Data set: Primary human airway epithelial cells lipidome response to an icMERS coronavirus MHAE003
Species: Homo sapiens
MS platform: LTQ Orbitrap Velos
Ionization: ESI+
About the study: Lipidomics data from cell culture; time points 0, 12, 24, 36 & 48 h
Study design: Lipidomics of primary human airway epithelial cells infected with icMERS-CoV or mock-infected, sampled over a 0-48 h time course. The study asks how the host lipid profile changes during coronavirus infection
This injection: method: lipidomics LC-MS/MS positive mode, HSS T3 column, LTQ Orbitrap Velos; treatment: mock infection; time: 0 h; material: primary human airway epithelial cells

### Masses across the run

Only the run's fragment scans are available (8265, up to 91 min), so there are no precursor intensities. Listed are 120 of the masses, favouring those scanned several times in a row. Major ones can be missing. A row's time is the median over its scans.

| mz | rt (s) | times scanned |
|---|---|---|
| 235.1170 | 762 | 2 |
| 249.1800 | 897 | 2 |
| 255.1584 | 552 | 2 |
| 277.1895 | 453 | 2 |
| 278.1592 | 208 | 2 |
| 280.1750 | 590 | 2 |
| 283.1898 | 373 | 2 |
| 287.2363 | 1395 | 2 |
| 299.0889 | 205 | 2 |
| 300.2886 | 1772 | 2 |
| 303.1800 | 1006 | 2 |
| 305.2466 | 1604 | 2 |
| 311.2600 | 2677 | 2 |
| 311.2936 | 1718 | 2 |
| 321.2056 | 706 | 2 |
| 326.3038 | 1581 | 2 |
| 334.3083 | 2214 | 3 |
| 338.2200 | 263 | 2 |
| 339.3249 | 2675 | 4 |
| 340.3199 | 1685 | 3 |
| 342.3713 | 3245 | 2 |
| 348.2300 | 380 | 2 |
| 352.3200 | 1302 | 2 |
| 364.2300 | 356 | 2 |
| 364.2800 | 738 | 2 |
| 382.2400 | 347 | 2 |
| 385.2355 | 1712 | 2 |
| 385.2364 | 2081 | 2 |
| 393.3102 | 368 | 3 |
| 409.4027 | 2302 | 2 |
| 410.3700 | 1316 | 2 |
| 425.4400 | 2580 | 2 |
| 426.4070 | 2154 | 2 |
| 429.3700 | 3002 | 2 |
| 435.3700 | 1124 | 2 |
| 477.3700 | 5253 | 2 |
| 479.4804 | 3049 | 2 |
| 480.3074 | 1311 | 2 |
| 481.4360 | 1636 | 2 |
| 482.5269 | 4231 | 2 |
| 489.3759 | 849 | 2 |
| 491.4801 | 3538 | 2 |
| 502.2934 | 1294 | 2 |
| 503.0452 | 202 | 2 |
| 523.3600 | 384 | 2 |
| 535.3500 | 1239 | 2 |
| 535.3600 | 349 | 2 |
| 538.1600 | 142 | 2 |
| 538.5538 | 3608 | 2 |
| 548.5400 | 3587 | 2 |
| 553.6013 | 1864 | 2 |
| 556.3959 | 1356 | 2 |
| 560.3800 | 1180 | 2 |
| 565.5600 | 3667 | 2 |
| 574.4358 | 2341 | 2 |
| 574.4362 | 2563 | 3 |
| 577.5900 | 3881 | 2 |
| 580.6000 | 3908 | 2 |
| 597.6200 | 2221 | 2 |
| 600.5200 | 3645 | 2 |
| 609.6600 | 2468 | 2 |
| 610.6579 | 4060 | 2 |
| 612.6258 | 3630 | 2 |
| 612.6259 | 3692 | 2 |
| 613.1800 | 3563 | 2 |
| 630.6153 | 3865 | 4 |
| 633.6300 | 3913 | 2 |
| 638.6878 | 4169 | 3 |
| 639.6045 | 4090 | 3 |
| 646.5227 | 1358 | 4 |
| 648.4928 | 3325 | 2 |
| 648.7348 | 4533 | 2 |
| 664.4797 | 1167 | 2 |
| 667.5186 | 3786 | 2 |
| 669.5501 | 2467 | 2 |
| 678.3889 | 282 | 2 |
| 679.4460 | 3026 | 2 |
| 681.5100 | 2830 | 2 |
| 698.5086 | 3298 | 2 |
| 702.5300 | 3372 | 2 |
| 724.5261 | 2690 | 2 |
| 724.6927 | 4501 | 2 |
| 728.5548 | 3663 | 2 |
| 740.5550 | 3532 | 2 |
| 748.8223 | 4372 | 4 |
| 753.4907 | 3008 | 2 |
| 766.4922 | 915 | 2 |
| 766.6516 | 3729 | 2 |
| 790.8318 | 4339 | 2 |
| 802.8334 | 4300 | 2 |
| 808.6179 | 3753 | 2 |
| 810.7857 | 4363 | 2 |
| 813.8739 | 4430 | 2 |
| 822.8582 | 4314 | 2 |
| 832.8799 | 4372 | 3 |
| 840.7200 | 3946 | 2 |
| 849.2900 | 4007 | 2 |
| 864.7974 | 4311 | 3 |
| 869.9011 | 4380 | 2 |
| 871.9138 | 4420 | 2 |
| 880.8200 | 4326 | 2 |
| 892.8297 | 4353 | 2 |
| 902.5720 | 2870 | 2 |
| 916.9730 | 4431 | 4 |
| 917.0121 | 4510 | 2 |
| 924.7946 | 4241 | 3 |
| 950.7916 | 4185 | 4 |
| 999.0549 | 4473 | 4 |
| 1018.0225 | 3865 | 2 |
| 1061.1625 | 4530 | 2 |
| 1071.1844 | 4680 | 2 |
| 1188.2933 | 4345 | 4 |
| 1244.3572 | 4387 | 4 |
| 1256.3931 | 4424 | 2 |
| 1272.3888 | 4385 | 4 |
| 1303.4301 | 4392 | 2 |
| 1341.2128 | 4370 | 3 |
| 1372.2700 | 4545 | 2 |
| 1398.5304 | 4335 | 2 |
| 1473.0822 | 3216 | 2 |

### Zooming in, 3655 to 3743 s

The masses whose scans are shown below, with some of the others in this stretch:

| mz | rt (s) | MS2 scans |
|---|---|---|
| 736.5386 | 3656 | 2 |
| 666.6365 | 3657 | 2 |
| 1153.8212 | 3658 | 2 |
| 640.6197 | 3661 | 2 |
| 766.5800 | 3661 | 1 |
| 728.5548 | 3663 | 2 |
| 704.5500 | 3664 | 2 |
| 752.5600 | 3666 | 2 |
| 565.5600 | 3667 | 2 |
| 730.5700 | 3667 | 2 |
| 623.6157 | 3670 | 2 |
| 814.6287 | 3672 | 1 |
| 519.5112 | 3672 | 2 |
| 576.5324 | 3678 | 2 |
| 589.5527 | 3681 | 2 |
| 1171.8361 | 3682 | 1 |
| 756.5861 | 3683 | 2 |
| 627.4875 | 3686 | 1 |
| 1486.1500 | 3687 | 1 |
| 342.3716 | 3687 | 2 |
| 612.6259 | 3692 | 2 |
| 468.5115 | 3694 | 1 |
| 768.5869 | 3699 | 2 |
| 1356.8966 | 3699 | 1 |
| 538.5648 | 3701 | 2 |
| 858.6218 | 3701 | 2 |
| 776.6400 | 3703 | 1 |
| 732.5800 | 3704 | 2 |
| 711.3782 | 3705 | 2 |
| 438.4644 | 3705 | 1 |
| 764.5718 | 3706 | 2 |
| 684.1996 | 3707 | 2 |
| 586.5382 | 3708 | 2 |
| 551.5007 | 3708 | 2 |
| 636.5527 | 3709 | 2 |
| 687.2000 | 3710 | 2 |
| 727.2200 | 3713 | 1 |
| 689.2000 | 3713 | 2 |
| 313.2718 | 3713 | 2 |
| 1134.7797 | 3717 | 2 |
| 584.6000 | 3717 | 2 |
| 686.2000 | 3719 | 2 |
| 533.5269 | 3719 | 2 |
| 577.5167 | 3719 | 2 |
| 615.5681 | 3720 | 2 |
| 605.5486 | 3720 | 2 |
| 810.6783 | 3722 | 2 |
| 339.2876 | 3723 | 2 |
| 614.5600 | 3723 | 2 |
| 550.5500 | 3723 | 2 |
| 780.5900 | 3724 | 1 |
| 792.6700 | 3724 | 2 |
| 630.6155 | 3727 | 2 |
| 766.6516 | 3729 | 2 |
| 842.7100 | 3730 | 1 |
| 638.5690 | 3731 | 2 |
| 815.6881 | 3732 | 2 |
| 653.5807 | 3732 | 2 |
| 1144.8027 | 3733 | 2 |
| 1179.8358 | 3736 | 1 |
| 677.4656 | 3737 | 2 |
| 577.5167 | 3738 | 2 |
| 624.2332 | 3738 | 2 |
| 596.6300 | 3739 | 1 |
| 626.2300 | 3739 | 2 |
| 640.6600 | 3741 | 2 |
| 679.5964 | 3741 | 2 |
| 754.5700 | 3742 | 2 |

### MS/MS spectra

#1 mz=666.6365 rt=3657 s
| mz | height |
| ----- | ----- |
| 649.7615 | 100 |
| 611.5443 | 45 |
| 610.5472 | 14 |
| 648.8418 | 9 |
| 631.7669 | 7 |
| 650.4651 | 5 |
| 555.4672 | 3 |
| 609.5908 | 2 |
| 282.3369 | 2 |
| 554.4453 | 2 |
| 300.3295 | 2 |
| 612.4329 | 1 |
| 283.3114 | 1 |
Best ion formula, uncertain: C42H84NO4+. Much of the strong signal is not assigned to this ion.

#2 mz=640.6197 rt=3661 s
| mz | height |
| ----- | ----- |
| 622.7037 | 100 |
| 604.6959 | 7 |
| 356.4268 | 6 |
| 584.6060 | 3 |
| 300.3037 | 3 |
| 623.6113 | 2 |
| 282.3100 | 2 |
Composition C40H82NO4+; not identified further. This scan alone may not settle the call. Much of the strong signal is not assigned to this ion.

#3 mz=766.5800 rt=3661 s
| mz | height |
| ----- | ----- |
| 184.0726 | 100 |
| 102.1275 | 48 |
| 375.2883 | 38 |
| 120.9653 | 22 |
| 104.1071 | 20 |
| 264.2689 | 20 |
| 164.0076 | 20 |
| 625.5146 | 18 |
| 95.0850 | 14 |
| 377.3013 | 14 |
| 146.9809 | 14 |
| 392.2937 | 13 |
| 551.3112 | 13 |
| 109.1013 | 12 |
Low-mass fragments fit 109.1013 C8H13+, 104.1071 C5H14NO+, 102.1275 C6H16N+, 95.0850 C7H11+. Possible markers: 104.1071 (choline). Formula: undetermined. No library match.

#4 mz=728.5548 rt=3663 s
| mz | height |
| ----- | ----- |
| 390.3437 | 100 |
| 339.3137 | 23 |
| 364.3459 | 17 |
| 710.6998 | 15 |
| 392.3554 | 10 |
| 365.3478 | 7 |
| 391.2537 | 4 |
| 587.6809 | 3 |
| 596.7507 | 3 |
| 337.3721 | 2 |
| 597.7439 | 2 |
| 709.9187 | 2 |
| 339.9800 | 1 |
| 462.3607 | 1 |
Composition C41H79NO7P+; not identified further. This scan alone may not settle the call.

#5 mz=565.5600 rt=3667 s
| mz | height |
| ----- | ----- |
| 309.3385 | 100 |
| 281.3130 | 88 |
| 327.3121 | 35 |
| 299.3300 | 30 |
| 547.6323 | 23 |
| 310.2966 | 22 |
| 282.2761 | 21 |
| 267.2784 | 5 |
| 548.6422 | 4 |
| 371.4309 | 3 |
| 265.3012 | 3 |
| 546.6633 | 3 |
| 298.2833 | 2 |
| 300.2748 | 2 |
[M+H]+ of C36H72N2O2; a weak lead is N-[2-(hexadecanoylamino)ethyl]octadecanamide, CCCCCCCCCCCCCCCCCC(=O)NCCNC(=O)CCCCCCCCCCCCCCC or something close to it. This scan alone may not settle the call. Confidence 0.69.
Assigned peaks: m/z 299.3300 C20H43O+ | m/z 267.2784 C17H35N2+

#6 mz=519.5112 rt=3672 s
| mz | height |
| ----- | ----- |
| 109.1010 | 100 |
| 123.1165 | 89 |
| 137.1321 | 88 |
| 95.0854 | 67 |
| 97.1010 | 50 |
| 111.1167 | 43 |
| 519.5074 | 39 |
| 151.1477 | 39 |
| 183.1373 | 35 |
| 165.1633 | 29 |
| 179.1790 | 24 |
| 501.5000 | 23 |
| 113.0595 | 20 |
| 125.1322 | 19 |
Likely formula C35H66O2 ([M+H]+, ion C35H67O2+). Confidence 0.81.
Candidates for C35H66O2 [M+H]+, with the chance of each: CCCCCCCCCCCCCCCCCCCCCCCCCCCCCCC1=CC(C)OC1=O (in silico) 0.12 | other 0.88
Assigned peaks: m/z 519.5074 precursor | m/z 501.5000 C35H65O+ | m/z 183.1373 C11H19O2+ | m/z 179.1790 C13H23+ | m/z 165.1633 C12H21+ | m/z 151.1477 C11H19+ | m/z 137.1321 C10H17+ | m/z 125.1322 C9H17+ | m/z 123.1165 C9H15+ | m/z 113.0595 C6H9O2+ | m/z 111.1167 C8H15+ | m/z 109.1010 C8H13+ | m/z 97.1010 C7H13+ | m/z 95.0854 C7H11+

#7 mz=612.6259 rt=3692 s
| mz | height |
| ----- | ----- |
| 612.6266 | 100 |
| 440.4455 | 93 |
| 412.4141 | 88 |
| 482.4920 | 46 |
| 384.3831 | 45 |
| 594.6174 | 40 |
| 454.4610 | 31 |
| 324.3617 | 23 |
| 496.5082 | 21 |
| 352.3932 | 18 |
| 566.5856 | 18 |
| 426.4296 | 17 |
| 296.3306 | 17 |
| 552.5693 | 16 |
Losses from the precursor: H2O to 594.6174, C2H6O to 566.5856. Tentative formulas, best first: C39H82NO3+ 0.90. If right, neutral C39H81NO3, [M+H]+. Under C39H82NO3+: assigned ions: 594.6174 C39H80NO2+, 566.5856 C37H76NO2+, 552.5693 C36H74NO2+, 496.5082 C32H66NO2+, 482.4920 C31H64NO2+, 454.4610 C29H60NO2+, 440.4455 C28H58NO2+, 426.4296 C27H56NO2+, 412.4141 C26H54NO2+, 384.3831 C24H50NO2+, 352.3932 C24H50N+, 324.3617 C22H46N+, 296.3306 C20H42N+. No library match.

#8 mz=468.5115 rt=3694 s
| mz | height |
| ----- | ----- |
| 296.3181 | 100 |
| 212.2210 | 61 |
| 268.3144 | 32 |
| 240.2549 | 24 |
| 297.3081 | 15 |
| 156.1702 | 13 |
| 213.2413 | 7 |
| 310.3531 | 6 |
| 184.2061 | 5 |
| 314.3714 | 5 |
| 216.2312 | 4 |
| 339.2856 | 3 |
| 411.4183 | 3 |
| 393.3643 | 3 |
Best ion formula, uncertain: C31H66NO+. Much of the strong signal is not assigned to this ion.

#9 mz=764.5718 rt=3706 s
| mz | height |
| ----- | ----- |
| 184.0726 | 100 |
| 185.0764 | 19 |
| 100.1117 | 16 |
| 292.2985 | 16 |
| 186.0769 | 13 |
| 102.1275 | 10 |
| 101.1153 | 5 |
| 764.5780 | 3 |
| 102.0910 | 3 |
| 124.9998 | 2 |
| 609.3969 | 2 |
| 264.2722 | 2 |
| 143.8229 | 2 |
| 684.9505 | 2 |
Low-mass fragments fit 102.1275 C6H16N+, 100.1117 C6H14N+. Formula: undetermined. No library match.

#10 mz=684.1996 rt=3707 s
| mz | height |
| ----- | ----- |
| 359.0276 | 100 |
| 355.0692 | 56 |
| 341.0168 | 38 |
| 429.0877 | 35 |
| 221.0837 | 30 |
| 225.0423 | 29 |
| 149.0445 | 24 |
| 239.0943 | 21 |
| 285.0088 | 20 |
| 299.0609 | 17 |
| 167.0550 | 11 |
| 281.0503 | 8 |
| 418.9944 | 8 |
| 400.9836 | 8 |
Reads as siloxane background ion. Confidence 0.95.

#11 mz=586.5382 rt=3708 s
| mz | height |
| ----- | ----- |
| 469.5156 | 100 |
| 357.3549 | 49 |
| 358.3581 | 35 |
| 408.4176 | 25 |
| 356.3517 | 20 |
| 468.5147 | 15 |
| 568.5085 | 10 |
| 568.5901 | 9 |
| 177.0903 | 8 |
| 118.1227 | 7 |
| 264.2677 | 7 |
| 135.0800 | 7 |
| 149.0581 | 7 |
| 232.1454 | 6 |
Best ion formula, uncertain: C35H72NO5+.

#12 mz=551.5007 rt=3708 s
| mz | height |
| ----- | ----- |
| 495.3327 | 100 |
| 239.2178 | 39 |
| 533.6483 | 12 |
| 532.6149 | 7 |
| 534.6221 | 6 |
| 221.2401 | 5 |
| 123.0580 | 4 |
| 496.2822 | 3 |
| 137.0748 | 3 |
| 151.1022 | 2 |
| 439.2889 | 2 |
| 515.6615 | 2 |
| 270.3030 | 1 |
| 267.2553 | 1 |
Composition C35H67O4+; not identified further. This scan alone may not settle the call. Much of the strong signal is not assigned to this ion.

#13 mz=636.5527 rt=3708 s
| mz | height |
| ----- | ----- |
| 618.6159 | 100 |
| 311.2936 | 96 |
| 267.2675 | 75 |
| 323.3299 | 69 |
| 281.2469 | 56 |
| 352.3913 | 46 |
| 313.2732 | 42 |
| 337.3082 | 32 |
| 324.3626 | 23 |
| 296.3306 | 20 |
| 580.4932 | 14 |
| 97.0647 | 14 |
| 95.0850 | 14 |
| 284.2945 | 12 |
Best ion formula, uncertain: C39H74NO5+. Confidence 0.58.
Assigned peaks: m/z 580.4932 C35H66NO5+ | m/z 352.3913 C24H50N+ | m/z 337.3082 C22H41O2+ | m/z 324.3626 C22H46N+ | m/z 323.3299 C22H43O+ | m/z 313.2732 C19H37O3+ | m/z 311.2936 C20H39O2+ | m/z 296.3306 C20H42N+ | m/z 284.2945 C18H38NO+ | m/z 281.2469 C18H33O2+ | m/z 267.2675 C18H35O+ | m/z 97.0647 C6H9O+ | m/z 95.0850 C7H11+

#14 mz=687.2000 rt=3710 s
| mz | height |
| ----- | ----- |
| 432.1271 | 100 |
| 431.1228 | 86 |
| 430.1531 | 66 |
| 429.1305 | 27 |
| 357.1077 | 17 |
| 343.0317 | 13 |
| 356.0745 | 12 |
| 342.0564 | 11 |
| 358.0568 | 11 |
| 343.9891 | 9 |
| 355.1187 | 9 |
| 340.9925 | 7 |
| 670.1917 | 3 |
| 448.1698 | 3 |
Reads as siloxane background ion. This scan alone may not settle the call. Confidence 0.90.

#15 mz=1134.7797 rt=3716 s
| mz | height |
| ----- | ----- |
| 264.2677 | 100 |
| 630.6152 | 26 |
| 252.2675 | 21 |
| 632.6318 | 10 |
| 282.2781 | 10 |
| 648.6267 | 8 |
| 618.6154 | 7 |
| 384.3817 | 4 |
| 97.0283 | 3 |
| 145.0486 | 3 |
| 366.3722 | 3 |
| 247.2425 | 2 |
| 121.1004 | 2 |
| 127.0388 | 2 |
[M+H]+ of C60H111NO18; a weak lead is iGb3Cer d18:1/24:1, CCCCCCCCC=CCCCCCCCCCCCCCC(=O)NC(COC1OC(CO)C(OC2OC(CO)C(O)C(OC3OC(CO)C(O)C(O)C3O)C2O)C(O)C1O)C(O)C=CCCCCCCCCCCCCC or something close to it. Confidence 0.53. Class: Sphingolipids.
Assigned peaks: m/z 648.6267 C42H82NO3+ | m/z 632.6318 C42H82NO2+ | m/z 630.6152 C42H80NO2+ | m/z 384.3817 C24H50NO2+ | m/z 282.2781 C18H36NO+ | m/z 264.2677 C18H34N+ | m/z 252.2675 C17H34N+

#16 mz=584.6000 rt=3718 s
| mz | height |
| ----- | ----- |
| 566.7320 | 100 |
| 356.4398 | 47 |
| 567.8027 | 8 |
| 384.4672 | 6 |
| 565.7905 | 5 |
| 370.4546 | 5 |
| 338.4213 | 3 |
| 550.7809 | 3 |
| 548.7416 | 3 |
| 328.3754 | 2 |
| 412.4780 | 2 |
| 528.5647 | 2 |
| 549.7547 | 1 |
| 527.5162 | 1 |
Reads as inorganic or metal-containing ion. Confidence 0.65.

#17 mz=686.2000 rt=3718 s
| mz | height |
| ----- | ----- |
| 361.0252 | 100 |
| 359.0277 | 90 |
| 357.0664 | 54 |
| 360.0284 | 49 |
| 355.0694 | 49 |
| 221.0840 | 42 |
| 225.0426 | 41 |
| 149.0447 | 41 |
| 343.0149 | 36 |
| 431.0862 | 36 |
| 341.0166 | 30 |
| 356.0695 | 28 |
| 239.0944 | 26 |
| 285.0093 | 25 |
Reads as siloxane background ion. Confidence 0.95.

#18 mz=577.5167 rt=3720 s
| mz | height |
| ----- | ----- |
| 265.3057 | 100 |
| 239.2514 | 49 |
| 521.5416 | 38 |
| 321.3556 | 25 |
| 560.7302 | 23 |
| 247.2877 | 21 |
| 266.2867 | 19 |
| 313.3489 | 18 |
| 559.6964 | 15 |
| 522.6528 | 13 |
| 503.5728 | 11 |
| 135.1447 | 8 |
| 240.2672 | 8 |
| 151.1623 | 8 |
Composition C37H69O4+; not identified further. This scan alone may not settle the call.

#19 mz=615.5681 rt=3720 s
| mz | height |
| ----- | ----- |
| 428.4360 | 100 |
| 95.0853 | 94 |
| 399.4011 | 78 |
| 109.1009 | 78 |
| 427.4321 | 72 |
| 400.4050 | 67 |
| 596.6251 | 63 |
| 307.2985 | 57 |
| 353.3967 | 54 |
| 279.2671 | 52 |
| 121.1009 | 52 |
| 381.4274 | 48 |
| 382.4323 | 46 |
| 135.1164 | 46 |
Low-mass fragments fit 135.1164 C10H15+, 121.1009 C9H13+, 109.1009 C8H13+, 95.0853 C7H11+. Formula: undetermined. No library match.

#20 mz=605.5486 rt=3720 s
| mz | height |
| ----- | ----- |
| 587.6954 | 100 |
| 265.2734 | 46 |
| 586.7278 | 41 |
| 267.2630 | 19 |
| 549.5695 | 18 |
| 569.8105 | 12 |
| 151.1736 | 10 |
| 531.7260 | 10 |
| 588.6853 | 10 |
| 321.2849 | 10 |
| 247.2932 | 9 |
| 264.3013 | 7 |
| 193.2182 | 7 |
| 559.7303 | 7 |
Composition C39H73O4+; not identified further. This scan alone may not settle the call.

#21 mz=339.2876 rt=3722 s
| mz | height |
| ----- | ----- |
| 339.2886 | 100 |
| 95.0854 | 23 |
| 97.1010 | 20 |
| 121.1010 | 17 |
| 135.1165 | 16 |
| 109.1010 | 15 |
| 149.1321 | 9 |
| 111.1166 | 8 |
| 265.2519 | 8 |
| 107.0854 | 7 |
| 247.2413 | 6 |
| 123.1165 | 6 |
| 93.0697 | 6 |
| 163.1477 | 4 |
Likely formula C21H40O4 ([M+H-H2O]+, ion C21H39O3+). Confidence 0.84.
Assigned peaks: m/z 339.2886 precursor | m/z 265.2519 C18H33O+ | m/z 247.2413 C18H31+ | m/z 163.1477 C12H19+ | m/z 149.1321 C11H17+ | m/z 135.1165 C10H15+ | m/z 123.1165 C9H15+ | m/z 121.1010 C9H13+ | m/z 111.1166 C8H15+ | m/z 109.1010 C8H13+ | m/z 107.0854 C8H11+ | m/z 97.1010 C7H13+ | m/z 95.0854 C7H11+ | m/z 93.0697 C7H9+

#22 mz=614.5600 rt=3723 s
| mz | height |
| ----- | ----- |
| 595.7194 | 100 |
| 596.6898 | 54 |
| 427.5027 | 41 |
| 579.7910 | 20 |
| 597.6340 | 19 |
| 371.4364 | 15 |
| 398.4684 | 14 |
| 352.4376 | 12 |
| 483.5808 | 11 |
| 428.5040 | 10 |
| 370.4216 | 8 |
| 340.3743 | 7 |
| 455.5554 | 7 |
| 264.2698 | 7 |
Reads as inorganic or metal-containing ion. Confidence 0.65.

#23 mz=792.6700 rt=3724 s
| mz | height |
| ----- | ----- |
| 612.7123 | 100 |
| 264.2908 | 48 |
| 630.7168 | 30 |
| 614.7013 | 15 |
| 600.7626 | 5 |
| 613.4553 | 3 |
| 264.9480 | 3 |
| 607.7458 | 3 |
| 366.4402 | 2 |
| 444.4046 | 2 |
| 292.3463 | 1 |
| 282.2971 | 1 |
Composition C48H90NO7+; not identified further. This scan alone may not settle the call. Much of the strong signal is not assigned to this ion.

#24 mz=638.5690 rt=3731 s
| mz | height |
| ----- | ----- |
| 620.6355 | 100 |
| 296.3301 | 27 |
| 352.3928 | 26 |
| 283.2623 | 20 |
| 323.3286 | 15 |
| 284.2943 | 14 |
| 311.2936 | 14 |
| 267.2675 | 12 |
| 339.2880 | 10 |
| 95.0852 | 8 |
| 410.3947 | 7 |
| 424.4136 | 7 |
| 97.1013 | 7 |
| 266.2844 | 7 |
Composition C39H76NO5+; not identified further. Confidence 0.94.
Assigned peaks: m/z 424.4136 C27H54NO2+ | m/z 352.3928 C24H50N+ | m/z 339.2880 C21H39O3+ | m/z 323.3286 C22H43O+ | m/z 311.2936 C20H39O2+ | m/z 296.3301 C20H42N+ | m/z 284.2943 C18H38NO+ | m/z 283.2623 C18H35O2+ | m/z 267.2675 C18H35O+ | m/z 266.2844 C18H36N+ | m/z 97.1013 C7H13+ | m/z 95.0852 C7H11+

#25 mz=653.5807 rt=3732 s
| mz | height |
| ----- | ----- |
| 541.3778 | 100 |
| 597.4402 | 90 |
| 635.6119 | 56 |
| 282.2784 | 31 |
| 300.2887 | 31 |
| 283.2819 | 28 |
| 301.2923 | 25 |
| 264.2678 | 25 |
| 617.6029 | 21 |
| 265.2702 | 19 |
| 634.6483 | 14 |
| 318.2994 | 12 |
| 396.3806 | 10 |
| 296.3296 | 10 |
Best ion formula, uncertain: C39H77N2O5+. Another ion of the same compound would help confirm this.

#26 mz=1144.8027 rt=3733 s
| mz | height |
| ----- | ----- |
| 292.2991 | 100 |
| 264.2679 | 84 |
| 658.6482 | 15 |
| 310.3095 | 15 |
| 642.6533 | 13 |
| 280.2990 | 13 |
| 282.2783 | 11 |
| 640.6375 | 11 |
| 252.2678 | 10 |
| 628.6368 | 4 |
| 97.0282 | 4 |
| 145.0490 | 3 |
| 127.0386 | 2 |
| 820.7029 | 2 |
Best ion formula, uncertain: C62H114NO17+. Confidence 0.76.
Assigned peaks: m/z 658.6482 C44H84NO2+ | m/z 642.6533 C44H84NO+ | m/z 640.6375 C44H82NO+ | m/z 310.3095 C20H40NO+ | m/z 292.2991 C20H38N+ | m/z 282.2783 C18H36NO+ | m/z 280.2990 C19H38N+ | m/z 264.2679 C18H34N+ | m/z 252.2678 C17H34N+

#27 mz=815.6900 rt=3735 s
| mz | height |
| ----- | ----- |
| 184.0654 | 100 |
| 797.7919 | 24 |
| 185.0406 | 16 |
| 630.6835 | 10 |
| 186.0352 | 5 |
Best ion formula, uncertain: C51H92NO6+. The selected precursor is its M+1 isotope peak.

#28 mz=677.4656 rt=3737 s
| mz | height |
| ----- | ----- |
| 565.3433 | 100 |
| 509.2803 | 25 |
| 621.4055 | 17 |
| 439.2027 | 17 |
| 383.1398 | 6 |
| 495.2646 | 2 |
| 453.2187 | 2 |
Best ion formula, uncertain: C43H66O4P+. Confidence 0.52.
Assigned peaks: m/z 621.4055 C39H58O4P+ | m/z 565.3433 C35H50O4P+ | m/z 509.2803 C31H42O4P+ | m/z 439.2027 C26H32O4P+ | m/z 383.1398 C22H24O4P+

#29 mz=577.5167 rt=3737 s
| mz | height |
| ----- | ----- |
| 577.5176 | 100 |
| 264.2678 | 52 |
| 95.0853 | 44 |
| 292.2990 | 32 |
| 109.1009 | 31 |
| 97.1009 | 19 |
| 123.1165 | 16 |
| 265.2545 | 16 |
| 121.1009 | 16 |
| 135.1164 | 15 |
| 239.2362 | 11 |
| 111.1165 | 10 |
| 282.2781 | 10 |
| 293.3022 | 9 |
Composition C37H69O4+; not identified further. Confidence 1.00. Class: Glycerolipids.
Assigned peaks: m/z 577.5176 precursor | m/z 239.2362 C16H31O+ | m/z 135.1164 C10H15+ | m/z 123.1165 C9H15+ | m/z 121.1009 C9H13+ | m/z 111.1165 C8H15+ | m/z 109.1009 C8H13+ | m/z 97.1009 C7H13+ | m/z 95.0853 C7H11+

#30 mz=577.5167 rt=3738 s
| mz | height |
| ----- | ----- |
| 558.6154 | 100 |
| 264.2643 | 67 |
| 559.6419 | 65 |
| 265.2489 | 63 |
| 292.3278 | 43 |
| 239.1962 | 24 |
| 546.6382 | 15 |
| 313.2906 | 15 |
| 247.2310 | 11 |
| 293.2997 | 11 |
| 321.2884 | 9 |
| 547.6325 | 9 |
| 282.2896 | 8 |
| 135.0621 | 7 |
Composition C37H69O4+; not identified further. This scan alone may not settle the call. Much of the strong signal is not assigned to this ion.

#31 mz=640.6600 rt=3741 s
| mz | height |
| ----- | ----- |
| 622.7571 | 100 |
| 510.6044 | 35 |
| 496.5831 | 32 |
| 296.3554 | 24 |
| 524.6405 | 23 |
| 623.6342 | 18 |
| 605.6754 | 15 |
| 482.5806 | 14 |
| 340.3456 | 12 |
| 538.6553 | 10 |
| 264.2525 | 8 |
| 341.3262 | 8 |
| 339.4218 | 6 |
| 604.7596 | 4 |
Reads as inorganic or metal-containing ion. Confidence 0.65.

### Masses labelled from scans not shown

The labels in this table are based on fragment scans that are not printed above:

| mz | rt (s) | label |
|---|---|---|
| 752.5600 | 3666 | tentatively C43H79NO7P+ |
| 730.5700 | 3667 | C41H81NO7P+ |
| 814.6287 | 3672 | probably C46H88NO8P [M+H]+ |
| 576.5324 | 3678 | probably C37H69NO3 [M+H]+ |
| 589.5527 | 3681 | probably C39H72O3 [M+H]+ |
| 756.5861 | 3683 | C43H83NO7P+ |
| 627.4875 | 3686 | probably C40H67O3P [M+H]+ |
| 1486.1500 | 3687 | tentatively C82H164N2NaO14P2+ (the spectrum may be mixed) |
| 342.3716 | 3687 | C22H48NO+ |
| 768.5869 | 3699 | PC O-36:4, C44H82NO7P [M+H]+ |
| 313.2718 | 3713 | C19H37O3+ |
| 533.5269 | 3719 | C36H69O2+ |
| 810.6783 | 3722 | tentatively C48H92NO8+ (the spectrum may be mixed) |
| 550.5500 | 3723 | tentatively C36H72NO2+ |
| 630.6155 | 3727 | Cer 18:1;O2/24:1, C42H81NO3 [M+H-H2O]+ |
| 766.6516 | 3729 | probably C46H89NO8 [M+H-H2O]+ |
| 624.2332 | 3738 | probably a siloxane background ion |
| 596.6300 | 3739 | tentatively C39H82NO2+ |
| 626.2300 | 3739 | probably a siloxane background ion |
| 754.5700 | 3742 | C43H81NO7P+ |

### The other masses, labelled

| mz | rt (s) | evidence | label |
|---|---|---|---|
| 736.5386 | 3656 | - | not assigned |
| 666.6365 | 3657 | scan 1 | tentatively C42H84NO4+ (the spectrum may be mixed) |
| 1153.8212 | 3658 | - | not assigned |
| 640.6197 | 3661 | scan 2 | probably C40H82NO4+ (the spectrum may be mixed) |
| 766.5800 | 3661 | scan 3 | not assigned |
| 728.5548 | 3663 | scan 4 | probably C41H79NO7P+ |
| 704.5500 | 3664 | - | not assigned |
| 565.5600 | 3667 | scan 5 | tentatively N-[2-(hexadecanoylamino)ethyl]octadecanamide or an isomer, C36H72N2O2 [M+H]+, usually a lab contaminant |
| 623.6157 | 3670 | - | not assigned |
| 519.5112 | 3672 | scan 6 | probably C35H66O2 [M+H]+ |
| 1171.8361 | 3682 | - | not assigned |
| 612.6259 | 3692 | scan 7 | not assigned |
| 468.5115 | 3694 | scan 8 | tentatively C31H66NO+ (the spectrum may be mixed) |
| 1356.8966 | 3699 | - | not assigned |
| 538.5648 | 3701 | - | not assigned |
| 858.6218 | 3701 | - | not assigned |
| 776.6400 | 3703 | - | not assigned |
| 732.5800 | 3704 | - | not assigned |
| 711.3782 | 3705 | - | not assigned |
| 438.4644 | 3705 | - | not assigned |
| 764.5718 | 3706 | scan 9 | not assigned |
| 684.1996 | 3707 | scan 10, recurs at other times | probably a siloxane background ion (perhaps background, or a peak's tail) |
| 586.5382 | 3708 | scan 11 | tentatively C35H72NO5+ |
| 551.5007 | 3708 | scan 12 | probably C35H67O4+ (the spectrum may be mixed) |
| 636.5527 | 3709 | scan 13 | tentatively C39H74NO5+ |
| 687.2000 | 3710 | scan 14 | probably a siloxane background ion |
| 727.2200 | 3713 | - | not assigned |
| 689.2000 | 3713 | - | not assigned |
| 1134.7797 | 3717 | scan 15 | tentatively iGb3Cer d18:1/24:1 or an isomer, C60H111NO18 [M+H]+ |
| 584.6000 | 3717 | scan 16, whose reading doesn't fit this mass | not assigned |
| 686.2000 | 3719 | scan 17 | probably a siloxane background ion |
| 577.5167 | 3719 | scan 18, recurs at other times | probably C37H69O4+ (perhaps background, or a peak's tail) |
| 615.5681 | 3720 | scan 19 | not assigned |
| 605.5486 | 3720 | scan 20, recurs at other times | probably C39H73O4+ (perhaps background, or a peak's tail) |
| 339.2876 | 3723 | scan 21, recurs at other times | probably C21H40O4 [M+H-H2O]+ (perhaps background, or a peak's tail) |
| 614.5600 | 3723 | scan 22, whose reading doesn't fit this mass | not assigned |
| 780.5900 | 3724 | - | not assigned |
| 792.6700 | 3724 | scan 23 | probably C48H90NO7+ (the spectrum may be mixed) |
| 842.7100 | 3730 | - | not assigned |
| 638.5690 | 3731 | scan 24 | C39H76NO5+ |
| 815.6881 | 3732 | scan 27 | perhaps an isotope peak of C51H92NO6+ |
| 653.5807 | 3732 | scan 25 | tentatively C39H77N2O5+ |
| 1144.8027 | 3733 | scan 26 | tentatively C62H114NO17+ |
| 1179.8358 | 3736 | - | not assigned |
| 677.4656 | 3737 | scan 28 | tentatively C43H66O4P+ |
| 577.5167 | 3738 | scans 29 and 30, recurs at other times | C37H69O4+ (perhaps background, or a peak's tail) |
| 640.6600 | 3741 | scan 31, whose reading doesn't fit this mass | not assigned |
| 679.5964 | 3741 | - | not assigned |